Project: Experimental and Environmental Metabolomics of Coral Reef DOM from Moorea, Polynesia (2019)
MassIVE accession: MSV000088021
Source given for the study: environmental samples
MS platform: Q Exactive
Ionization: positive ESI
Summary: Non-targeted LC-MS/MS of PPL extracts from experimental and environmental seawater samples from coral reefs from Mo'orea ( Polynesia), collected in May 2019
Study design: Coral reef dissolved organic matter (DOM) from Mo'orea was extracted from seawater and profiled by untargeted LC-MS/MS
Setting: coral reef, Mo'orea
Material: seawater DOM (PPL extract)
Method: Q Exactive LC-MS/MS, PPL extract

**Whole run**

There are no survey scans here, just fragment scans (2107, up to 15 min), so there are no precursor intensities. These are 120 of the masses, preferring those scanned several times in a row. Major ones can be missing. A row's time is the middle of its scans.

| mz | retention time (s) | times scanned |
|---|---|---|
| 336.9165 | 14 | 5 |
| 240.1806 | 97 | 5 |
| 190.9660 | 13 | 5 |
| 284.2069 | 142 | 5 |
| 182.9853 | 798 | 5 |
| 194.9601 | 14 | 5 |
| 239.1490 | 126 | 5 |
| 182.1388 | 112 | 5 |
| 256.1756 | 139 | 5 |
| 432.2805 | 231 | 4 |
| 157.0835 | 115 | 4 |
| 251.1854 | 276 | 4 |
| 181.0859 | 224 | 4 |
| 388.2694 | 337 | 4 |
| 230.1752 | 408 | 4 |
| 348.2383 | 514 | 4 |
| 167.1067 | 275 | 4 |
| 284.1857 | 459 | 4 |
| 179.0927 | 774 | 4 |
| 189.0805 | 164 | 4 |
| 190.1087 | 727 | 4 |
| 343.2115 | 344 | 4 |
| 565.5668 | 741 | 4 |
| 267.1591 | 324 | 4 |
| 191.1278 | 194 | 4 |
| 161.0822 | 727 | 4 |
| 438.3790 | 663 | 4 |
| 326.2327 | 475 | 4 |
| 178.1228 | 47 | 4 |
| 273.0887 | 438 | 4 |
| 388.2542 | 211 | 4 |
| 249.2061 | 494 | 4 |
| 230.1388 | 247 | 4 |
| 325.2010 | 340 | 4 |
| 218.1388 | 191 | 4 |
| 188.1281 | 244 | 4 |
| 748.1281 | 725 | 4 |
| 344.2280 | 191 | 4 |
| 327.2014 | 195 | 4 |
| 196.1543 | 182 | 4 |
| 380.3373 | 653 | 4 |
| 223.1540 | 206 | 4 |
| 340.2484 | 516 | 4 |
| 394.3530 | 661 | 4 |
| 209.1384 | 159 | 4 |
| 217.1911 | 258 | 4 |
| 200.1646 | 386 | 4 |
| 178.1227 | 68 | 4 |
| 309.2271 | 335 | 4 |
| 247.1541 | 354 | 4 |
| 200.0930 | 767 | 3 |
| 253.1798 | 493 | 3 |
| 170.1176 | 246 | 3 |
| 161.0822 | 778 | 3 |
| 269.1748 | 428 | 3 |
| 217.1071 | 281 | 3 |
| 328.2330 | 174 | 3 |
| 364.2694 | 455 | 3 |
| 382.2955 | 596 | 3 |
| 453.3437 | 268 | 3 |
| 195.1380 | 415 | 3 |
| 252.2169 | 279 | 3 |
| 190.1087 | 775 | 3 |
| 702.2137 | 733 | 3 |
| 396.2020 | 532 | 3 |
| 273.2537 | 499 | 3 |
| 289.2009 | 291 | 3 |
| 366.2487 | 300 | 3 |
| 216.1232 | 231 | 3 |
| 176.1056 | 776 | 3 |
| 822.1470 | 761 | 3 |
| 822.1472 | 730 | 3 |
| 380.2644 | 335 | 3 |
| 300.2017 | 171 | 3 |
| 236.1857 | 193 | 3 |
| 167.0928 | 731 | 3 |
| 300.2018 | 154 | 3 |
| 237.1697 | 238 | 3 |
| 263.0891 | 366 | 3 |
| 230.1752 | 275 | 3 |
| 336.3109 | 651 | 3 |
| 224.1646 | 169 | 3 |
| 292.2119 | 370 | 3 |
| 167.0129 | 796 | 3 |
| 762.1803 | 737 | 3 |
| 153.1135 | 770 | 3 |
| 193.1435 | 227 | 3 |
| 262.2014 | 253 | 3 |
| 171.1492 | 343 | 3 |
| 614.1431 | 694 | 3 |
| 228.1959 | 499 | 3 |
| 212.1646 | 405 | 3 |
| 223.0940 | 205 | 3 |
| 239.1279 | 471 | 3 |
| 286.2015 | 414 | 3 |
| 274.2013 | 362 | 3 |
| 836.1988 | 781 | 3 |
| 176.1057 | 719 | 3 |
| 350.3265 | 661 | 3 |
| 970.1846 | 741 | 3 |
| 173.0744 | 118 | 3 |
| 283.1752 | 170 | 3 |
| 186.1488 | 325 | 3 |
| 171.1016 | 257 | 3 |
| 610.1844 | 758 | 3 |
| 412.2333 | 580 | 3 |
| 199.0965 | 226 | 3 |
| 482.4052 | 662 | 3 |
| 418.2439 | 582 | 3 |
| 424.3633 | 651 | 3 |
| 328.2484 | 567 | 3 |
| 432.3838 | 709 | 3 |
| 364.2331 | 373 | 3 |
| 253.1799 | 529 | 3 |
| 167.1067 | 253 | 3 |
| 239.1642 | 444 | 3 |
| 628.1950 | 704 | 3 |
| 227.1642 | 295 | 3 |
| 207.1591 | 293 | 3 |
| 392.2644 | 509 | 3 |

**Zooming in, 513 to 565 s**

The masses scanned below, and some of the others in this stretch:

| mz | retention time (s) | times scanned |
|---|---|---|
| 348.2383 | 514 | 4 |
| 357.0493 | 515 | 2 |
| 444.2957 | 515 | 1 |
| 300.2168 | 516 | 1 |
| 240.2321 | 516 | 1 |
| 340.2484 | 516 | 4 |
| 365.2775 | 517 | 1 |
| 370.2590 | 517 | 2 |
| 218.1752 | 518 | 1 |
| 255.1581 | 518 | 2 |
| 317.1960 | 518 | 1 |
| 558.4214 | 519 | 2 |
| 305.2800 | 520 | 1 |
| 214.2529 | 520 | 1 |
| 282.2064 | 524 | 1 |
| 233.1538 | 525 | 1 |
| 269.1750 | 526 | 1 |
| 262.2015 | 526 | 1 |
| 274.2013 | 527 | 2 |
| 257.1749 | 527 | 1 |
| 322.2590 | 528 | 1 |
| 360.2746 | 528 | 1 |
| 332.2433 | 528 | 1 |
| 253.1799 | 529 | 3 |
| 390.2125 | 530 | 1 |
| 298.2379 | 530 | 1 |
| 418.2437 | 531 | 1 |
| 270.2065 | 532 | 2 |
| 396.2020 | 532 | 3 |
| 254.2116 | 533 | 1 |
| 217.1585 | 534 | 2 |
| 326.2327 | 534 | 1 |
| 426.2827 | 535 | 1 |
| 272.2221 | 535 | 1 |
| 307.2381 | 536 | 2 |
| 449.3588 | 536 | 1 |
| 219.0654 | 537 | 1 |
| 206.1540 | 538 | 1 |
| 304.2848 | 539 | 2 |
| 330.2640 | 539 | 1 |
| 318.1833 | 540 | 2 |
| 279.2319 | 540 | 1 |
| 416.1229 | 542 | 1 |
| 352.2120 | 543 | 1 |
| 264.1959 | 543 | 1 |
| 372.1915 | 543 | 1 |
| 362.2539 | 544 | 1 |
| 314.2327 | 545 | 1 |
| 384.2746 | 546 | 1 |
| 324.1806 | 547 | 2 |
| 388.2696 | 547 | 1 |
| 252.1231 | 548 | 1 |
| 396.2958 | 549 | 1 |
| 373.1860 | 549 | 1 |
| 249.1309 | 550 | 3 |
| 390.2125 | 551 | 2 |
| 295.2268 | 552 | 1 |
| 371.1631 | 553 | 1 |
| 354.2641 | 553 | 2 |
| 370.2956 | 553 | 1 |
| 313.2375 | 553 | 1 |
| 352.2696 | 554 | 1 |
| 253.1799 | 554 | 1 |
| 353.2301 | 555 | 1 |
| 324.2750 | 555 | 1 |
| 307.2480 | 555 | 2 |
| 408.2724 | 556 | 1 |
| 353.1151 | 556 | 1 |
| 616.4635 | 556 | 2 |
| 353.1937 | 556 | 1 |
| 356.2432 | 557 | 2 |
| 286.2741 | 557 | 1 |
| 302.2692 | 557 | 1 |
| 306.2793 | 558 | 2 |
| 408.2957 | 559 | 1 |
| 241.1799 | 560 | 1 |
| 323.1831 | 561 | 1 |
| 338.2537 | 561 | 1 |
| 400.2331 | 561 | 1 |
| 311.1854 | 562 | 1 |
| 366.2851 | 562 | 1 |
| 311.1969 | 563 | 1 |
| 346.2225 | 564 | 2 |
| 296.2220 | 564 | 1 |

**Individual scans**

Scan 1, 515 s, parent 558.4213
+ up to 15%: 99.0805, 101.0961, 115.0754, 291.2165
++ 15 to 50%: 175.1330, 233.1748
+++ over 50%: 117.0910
Tentatively PPG (9), CC(O)COC(C)COC(C)COC(C)COC(C)COC(C)COC(C)COC(C)COC(C)CO (C27H56O10, [M+NH4]+). Class: Organooxygen compounds.
Possible structures for C27H56O10 [M+NH4]+ (probability): 67% PPG (9), CC(O)COC(C)COC(C)COC(C)COC(C)COC(C)COC(C)COC(C)COC(C)CO | 33% none of these
Peak formulas, by exact mass: 99.0805 = C6H11O+ | 115.0754 = C6H11O2+ | 117.0910 = C6H13O2+ | 175.1330 = C9H19O3+ | 233.1748 = C12H25O4+

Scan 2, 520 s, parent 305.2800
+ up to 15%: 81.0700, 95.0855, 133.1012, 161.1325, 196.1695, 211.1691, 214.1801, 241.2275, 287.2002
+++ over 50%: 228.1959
Ion formula probably C16H37N2O3+. Another ion of the same compound would help confirm this.
Peak formulas, by exact mass: 81.0700 = C6H9+ | 95.0855 = C7H11+ | 161.1325 = C12H17+ | 228.1959 = C13H26NO2+ | 241.2275 = C14H29N2O+

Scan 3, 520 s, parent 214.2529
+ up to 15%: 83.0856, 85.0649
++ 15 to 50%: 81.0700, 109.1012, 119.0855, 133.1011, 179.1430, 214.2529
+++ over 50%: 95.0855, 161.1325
Ion formula probably C14H32N+.

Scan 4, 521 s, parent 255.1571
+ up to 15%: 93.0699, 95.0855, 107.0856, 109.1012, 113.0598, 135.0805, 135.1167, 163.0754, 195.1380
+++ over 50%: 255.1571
Likely formula C12H24O4 ([M+Na]+, ion C12H24NaO4+).
Peak formulas, by exact mass: 93.0699 = C7H9+ | 95.0855 = C7H11+ | 107.0856 = C8H11+ | 109.1012 = C8H13+ | 113.0598 = C6H9O2+ | 135.0805 = C9H11O+ | 135.1167 = C10H15+ | 195.1380 = C12H19O2+ | 255.1571 = C12H24NaO4+ (precursor)

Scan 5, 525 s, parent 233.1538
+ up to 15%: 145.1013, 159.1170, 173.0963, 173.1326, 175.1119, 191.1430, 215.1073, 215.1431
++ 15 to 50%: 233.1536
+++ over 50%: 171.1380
The ion is C15H21O2+.

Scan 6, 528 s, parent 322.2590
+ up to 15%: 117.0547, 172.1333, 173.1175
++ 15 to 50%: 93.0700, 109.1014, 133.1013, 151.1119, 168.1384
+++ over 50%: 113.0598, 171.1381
The ion is C16H36NO5+. A better scan would help confirm this.
Peak formulas, by exact mass: 93.0700 = C7H9+ | 109.1014 = C8H13+ | 113.0598 = C6H9O2+ | 117.0547 = C5H9O3+ | 133.1013 = C10H13+ | 151.1119 = C10H15O+ | 168.1384 = C10H18NO+ | 171.1381 = C10H19O2+ | 172.1333 = C9H18NO2+ | 173.1175 = C9H17O3+

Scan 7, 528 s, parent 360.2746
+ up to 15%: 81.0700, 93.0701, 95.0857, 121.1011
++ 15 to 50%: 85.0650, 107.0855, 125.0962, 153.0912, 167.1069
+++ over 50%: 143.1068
Ion formula probably C19H38NO5+.
Peak formulas, by exact mass: 81.0700 = C6H9+ | 85.0650 = C5H9O+ | 93.0701 = C7H9+ | 95.0857 = C7H11+ | 107.0855 = C8H11+ | 125.0962 = C8H13O+ | 143.1068 = C8H15O2+ | 153.0912 = C9H13O2+ | 167.1069 = C10H15O2+

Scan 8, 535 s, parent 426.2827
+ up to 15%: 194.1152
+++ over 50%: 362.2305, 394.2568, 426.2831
Ion formula probably C21H41NNaO6+.
Peak formulas, by exact mass: 194.1152 = C9H17NNaO2+ | 394.2568 = C20H37NNaO5+ | 426.2831 = C21H41NNaO6+ (precursor)

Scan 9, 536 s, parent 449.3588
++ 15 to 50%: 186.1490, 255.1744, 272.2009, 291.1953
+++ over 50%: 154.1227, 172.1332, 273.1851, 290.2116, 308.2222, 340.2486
Fragments with one fitting formula: 172.1332 C9H18NO2+, 154.1227 C9H16NO+. No confident formula. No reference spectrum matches.

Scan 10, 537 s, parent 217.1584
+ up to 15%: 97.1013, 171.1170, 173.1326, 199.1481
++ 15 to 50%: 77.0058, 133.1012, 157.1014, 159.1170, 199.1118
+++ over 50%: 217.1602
The ion is C15H21O+.
Peak formulas, by exact mass: 97.1013 = C7H13+ | 133.1012 = C10H13+ | 157.1014 = C12H13+ | 159.1170 = C12H15+ | 171.1170 = C13H15+ | 173.1326 = C13H17+ | 199.1481 = C15H19+ | 217.1602 = C15H21O+ (precursor)

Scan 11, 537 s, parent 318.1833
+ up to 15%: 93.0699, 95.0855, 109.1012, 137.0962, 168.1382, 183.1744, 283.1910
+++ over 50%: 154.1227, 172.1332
Fragments with one fitting formula: 172.1332 C9H18NO2+, 154.1227 C9H16NO+, 109.1012 C8H13+. Candidate ion formulas, none certain: C16H29ClNO3+, score 0.13. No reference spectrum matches.

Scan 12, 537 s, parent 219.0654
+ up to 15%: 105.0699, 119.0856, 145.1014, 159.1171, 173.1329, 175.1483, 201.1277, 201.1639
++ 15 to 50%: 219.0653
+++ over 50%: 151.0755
Ion formula probably C12H11O4+.
Peak formulas, by exact mass: 105.0699 = C8H9+ | 219.0653 = C12H11O4+ (precursor)

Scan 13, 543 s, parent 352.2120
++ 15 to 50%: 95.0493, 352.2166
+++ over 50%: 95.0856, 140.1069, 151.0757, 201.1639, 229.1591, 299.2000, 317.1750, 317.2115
Ion formula probably C19H30NO5+.
Peak formulas, by exact mass: 95.0493 = C6H7O+ | 95.0856 = C7H11+ | 140.1069 = C8H14NO+ | 151.0757 = C9H11O2+ | 201.1639 = C15H21+ | 229.1591 = C16H21O+ | 317.1750 = C19H25O4+

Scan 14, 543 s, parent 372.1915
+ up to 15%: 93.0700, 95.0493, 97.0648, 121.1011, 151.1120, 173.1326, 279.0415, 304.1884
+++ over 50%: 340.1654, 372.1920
Precursor loses CH4O to 340.1654. Fragments with one fitting formula: 173.1326 C13H17+, 95.0493 C6H7O+. Candidate ion formulas, none certain: C20H26N3O4+, score 0.13. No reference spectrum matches.

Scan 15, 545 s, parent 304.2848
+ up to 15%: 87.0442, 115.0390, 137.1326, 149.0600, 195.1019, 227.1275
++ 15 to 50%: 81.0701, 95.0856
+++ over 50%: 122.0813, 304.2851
The ion is C17H38NO3+. A better scan would help confirm this.
Possible structures for C17H37NO3 [M+H]+ (probability): 20% N,N-bis(2-hydroxyethyl)tridecan-1-amine oxide, CCCCCCCCCCCCC[N+]([O-])(CCO)CCO | 80% none of these
Peak formulas, by exact mass: 81.0701 = C6H9+ | 87.0442 = C4H7O2+ | 95.0856 = C7H11+ | 122.0813 = C4H12NO3+ | 137.1326 = C10H17+ | 304.2851 = C17H38NO3+ (precursor)

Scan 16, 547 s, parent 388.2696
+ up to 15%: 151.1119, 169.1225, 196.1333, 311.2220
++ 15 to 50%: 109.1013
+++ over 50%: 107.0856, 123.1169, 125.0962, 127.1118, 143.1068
Ion formula probably C20H38NO6+.
Peak formulas, by exact mass: 107.0856 = C8H11+ | 109.1013 = C8H13+ | 123.1169 = C9H15+ | 125.0962 = C8H13O+ | 127.1118 = C8H15O+ | 143.1068 = C8H15O2+ | 151.1119 = C10H15O+ | 169.1225 = C10H17O2+ | 196.1333 = C11H18NO2+ | 311.2220 = C18H31O4+

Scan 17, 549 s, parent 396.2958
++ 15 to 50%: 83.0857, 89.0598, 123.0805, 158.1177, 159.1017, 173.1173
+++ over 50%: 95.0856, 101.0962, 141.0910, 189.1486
Ion formula probably C19H42NO7+. Another ion of the same compound would help confirm this.
Peak formulas, by exact mass: 83.0857 = C6H11+ | 89.0598 = C4H9O2+ | 95.0856 = C7H11+ | 101.0962 = C6H13O+ | 123.0805 = C8H11O+ | 141.0910 = C8H13O2+ | 158.1177 = C8H16NO2+ | 159.1017 = C8H15O3+ | 173.1173 = C9H17O3+ | 189.1486 = C10H21O3+

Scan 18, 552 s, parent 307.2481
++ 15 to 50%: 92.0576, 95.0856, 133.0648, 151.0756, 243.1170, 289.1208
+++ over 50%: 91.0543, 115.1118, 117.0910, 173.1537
Likely formula C16H34O5 ([M+H]+, ion C16H35O5+).
Peak formulas, by exact mass: 91.0543 = C7H7+ | 95.0856 = C7H11+ | 115.1118 = C7H15O+ | 117.0910 = C6H13O2+ | 173.1537 = C10H21O2+

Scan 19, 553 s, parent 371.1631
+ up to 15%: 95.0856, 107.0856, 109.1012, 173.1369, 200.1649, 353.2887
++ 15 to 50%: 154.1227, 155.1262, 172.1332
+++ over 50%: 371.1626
Fragments with one fitting formula: 172.1332 C9H18NO2+, 154.1227 C9H16NO+, 109.1012 C8H13+, 107.0856 C8H11+, 95.0856 C7H11+. No confident formula. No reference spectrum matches.

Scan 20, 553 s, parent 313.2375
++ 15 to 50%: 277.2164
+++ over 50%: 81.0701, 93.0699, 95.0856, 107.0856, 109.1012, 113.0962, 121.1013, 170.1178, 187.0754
The ion is C18H33O4+.
Peak formulas, by exact mass: 81.0701 = C6H9+ | 93.0699 = C7H9+ | 95.0856 = C7H11+ | 107.0856 = C8H11+ | 109.1012 = C8H13+ | 113.0962 = C7H13O+ | 277.2164 = C18H29O2+

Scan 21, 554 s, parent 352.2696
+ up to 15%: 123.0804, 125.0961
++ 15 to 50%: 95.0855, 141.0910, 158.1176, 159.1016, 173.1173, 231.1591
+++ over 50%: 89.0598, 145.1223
Likely formula C17H34O6 ([M+NH4]+, ion C17H38NO6+).
Peak formulas, by exact mass: 89.0598 = C4H9O2+ | 95.0855 = C7H11+ | 123.0804 = C8H11O+ | 125.0961 = C8H13O+ | 141.0910 = C8H13O2+ | 145.1223 = C8H17O2+ | 158.1176 = C8H16NO2+ | 159.1016 = C8H15O3+ | 173.1173 = C9H17O3+

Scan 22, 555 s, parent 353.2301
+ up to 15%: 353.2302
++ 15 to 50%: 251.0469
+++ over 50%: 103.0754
Likely formula C18H34O5 ([M+Na]+, ion C18H34NaO5+). A better scan would help confirm this.
Peak formulas, by exact mass: 103.0754 = C5H11O2+ | 353.2302 = C18H34NaO5+ (precursor)

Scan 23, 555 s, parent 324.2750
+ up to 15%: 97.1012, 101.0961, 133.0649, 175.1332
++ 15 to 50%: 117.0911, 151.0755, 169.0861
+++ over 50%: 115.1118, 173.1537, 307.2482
Comes out with scan 18, and the two masses fit one molecule, C16H34O5, as [M+H]+ there and [M+NH4]+ here. Without that clue: Precursor loses NH3 to 307.2482. Fragments with one fitting formula: 117.0911 C6H13O2+, 115.1118 C7H15O+, 101.0961 C6H13O+, 97.1012 C7H13+. No confident formula. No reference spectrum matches.

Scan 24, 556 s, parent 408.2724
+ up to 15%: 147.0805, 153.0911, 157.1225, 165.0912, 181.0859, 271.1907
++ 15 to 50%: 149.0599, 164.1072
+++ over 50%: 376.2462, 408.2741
Ion formula probably C21H39NNaO5+. A better scan would help confirm this.
Peak formulas, by exact mass: 147.0805 = C10H11O+ | 149.0599 = C9H9O2+ | 153.0911 = C9H13O2+ | 157.1225 = C9H17O2+ | 164.1072 = C10H14NO+ | 165.0912 = C10H13O2+ | 181.0859 = C10H13O3+ | 271.1907 = C15H27O4+ | 376.2462 = C20H35NNaO4+ | 408.2741 = C21H39NNaO5+ (precursor)

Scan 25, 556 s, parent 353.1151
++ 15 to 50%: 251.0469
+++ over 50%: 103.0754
Likely formula C17H21O6P ([M+H]+, ion C17H22O6P+).
Possible structures for C17H21O6P [M+H]+ (probability): 18% COCCOCCOP(=O)(Oc1ccccc1)Oc1ccccc1 (in silico) | 82% none of these
Peak formulas, by exact mass: 103.0754 = C5H11O2+ | 251.0469 = C12H12O4P+

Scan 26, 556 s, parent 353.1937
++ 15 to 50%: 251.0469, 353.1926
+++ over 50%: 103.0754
Ion formula probably C17H30NaO6+. Another ion of the same compound would help confirm this.
Peak formulas, by exact mass: 103.0754 = C5H11O2+ | 353.1926 = C17H30NaO6+ (precursor)

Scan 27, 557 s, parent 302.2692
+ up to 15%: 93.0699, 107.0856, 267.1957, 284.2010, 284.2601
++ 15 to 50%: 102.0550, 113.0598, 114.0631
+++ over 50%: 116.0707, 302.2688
[M+H]+ of C17H35NO3; probably CCCCCCCCCCCCCNC(C(=O)O)C(C)O or a near isomer.
Peak formulas, by exact mass: 93.0699 = C7H9+ | 102.0550 = C4H8NO2+ | 107.0856 = C8H11+ | 113.0598 = C6H9O2+ | 116.0707 = C5H10NO2+ | 302.2688 = C17H36NO3+ (precursor)

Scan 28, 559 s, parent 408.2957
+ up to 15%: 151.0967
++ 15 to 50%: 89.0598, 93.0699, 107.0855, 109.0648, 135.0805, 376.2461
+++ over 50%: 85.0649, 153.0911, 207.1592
Likely formula C20H38O7 ([M+NH4]+, ion C20H42NO7+).
Peak formulas, by exact mass: 85.0649 = C5H9O+ | 89.0598 = C4H9O2+ | 93.0699 = C7H9+ | 107.0855 = C8H11+ | 109.0648 = C7H9O+ | 135.0805 = C9H11O+ | 151.0967 = C6H15O4+ | 153.0911 = C9H13O2+ | 207.1592 = C10H23O4+

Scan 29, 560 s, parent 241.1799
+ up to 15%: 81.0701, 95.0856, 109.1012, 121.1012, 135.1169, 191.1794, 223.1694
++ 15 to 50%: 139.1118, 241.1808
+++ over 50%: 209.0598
Likely formula C14H24O3 ([M+H]+, ion C14H25O3+).

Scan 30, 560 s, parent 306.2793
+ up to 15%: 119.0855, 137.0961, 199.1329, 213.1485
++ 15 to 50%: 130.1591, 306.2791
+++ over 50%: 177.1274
Likely formula C20H35NO ([M+H]+, ion C20H36NO+).
Peak formulas, by exact mass: 130.1591 = C8H20N+ | 137.0961 = C9H13O+ | 177.1274 = C12H17O+ | 306.2791 = C20H36NO+ (precursor)

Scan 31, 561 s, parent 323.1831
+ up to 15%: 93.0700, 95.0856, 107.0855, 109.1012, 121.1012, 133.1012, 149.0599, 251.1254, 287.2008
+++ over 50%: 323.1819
The ion is C16H28NaO5+. Another ion of the same compound would help confirm this.
Peak formulas, by exact mass: 93.0700 = C7H9+ | 95.0856 = C7H11+ | 107.0855 = C8H11+ | 109.1012 = C8H13+ | 133.1012 = C10H13+ | 149.0599 = C9H9O2+ | 251.1254 = C12H20NaO4+ | 323.1819 = C16H28NaO5+ (precursor)

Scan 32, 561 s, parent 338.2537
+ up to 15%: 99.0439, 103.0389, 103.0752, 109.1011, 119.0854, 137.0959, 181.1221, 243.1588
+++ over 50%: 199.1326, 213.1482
Likely formula C16H32O6 ([M+NH4]+, ion C16H36NO6+). Some main peaks are unassigned, so the spectrum may be mixed.

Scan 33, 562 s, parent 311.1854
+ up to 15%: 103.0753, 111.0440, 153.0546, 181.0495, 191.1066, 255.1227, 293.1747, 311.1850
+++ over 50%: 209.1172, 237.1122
Ion formula probably C17H27O5+.
Peak formulas, by exact mass: 103.0753 = C5H11O2+ | 111.0440 = C6H7O2+ | 153.0546 = C8H9O3+ | 181.0495 = C9H9O4+ | 191.1066 = C12H15O2+ | 209.1172 = C12H17O3+ | 237.1122 = C13H17O4+ | 255.1227 = C13H19O5+ | 293.1747 = C17H25O4+ | 311.1850 = C17H27O5+ (precursor)

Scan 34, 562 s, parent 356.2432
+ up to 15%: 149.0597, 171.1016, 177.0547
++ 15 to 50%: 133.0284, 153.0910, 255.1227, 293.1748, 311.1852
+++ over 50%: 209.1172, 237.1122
Likely formula C19H30O5 ([M+NH4]+, ion C19H34NO5+).
Peak formulas, by exact mass: 133.0284 = C8H5O2+ | 149.0597 = C9H9O2+ | 153.0910 = C9H13O2+ | 171.1016 = C9H15O3+ | 177.0547 = C10H9O3+ | 209.1172 = C12H17O3+ | 255.1227 = C13H19O5+ | 293.1748 = C17H25O4+ | 311.1852 = C17H27O5+

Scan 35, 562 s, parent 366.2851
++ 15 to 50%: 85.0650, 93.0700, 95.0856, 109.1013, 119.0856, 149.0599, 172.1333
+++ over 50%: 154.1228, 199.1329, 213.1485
Ion formula probably C18H40NO6+. Another ion of the same compound would help confirm this.
Peak formulas, by exact mass: 85.0650 = C5H9O+ | 93.0700 = C7H9+ | 95.0856 = C7H11+ | 109.1013 = C8H13+ | 119.0856 = C9H11+ | 149.0599 = C9H9O2+ | 154.1228 = C9H16NO+ | 172.1333 = C9H18NO2+ | 199.1329 = C11H19O3+

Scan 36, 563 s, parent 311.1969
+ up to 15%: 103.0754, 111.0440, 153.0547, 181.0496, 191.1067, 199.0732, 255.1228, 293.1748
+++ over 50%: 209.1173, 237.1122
Ion formula probably C16H27N2O4+. Another ion of the same compound would help confirm this.
Peak formulas, by exact mass: 103.0754 = C5H11O2+ | 111.0440 = C6H7O2+ | 153.0547 = C8H9O3+ | 181.0496 = C9H9O4+ | 191.1067 = C12H15O2+ | 209.1173 = C12H17O3+ | 237.1122 = C13H17O4+

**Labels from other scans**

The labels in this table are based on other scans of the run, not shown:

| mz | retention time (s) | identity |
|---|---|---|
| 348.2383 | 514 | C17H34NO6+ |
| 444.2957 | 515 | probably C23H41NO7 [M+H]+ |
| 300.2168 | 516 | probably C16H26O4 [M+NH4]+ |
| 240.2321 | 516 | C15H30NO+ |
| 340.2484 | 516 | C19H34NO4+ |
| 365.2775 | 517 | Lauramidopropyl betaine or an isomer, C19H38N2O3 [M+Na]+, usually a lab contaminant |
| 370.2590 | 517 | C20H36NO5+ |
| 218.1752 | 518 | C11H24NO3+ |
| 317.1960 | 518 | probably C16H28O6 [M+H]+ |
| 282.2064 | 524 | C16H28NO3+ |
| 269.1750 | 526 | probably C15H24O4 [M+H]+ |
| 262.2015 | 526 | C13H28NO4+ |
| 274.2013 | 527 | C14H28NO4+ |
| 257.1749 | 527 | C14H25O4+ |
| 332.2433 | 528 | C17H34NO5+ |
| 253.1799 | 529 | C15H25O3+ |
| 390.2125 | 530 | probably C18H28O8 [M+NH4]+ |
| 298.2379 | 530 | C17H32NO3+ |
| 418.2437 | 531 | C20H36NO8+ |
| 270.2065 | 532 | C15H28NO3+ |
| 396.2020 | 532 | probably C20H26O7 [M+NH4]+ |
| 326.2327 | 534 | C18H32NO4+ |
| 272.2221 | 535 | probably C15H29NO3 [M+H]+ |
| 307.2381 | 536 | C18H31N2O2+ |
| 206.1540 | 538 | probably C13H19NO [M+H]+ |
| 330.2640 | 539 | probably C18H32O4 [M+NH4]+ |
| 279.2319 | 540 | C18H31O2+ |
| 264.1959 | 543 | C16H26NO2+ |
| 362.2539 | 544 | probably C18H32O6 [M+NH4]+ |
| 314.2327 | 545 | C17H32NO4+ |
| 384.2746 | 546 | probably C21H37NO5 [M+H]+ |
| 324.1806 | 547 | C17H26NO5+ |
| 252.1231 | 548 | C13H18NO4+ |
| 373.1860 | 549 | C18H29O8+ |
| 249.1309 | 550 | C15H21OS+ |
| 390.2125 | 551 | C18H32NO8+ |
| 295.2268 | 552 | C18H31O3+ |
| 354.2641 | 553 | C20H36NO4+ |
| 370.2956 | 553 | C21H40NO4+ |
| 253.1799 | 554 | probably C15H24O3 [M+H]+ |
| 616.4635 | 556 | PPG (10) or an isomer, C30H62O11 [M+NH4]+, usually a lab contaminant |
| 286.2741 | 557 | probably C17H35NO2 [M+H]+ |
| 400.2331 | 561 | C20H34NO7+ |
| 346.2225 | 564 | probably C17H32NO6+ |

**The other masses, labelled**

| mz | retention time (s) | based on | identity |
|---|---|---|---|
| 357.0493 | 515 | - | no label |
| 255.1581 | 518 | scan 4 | probably C12H24O4 [M+Na]+ |
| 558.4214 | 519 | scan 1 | tentatively PPG (9), C27H56O10 [M+NH4]+, usually a lab contaminant |
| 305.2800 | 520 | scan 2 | tentatively C16H37N2O3+ |
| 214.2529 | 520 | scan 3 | tentatively C14H32N+ |
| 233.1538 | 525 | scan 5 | probably C15H21O2+ |
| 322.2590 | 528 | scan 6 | probably C16H36NO5+ |
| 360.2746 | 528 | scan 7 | tentatively C19H38NO5+ |
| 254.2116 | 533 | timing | probably [M+H-H2O]+ of the molecule that gives 272.2221 (C15H29NO3) |
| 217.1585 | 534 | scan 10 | C15H21O+ |
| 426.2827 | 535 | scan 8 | tentatively C21H41NNaO6+ |
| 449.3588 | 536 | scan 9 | no label |
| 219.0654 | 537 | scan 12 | tentatively C12H11O4+ |
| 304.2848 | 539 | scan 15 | probably C17H38NO3+ |
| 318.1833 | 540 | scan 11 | no label |
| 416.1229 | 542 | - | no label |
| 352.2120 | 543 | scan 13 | tentatively C19H30NO5+ |
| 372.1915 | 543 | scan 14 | no label |
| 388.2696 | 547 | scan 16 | tentatively C20H38NO6+ |
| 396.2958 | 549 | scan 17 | tentatively C19H42NO7+ |
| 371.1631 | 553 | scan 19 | no label |
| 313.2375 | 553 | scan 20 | C18H33O4+ |
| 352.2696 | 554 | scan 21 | probably C17H34O6 [M+NH4]+ |
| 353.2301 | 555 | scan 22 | probably C18H34O5 [M+Na]+ |
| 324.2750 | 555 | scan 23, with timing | probably [M+NH4]+ of the molecule that gives 307.2480 (C16H34O5) |
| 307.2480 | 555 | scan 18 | probably C16H34O5 [M+H]+ |
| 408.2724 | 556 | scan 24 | tentatively C21H39NNaO5+ |
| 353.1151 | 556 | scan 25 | probably C17H21O6P [M+H]+ |
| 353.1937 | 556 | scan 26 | tentatively C17H30NaO6+ |
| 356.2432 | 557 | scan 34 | probably C19H30O5 [M+NH4]+ |
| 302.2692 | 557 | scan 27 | likely CCCCCCCCCCCCCNC(C(=O)O)C(C)O or an isomer, C17H35NO3 [M+H]+ |
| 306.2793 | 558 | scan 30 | probably C20H35NO [M+H]+ |
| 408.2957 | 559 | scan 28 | probably C20H38O7 [M+NH4]+ |
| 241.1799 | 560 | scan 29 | probably C14H24O3 [M+H]+ |
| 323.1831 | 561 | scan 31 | probably C16H28NaO5+ |
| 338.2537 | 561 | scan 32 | probably C16H32O6 [M+NH4]+ (the spectrum may be mixed) |
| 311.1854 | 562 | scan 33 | tentatively C17H27O5+ |
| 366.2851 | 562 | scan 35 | tentatively C18H40NO6+ |
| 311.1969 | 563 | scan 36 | tentatively C16H27N2O4+ |
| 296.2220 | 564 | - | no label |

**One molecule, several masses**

- At 535 s, 2 masses probably come from one molecule, C15H29NO3: 272.2221 [M+H]+ and 254.2116 [M+H-H2O]+.
- At 555 s, 2 masses probably come from one molecule, C16H34O5: 307.2480 [M+H]+ and 324.2750 [M+NH4]+.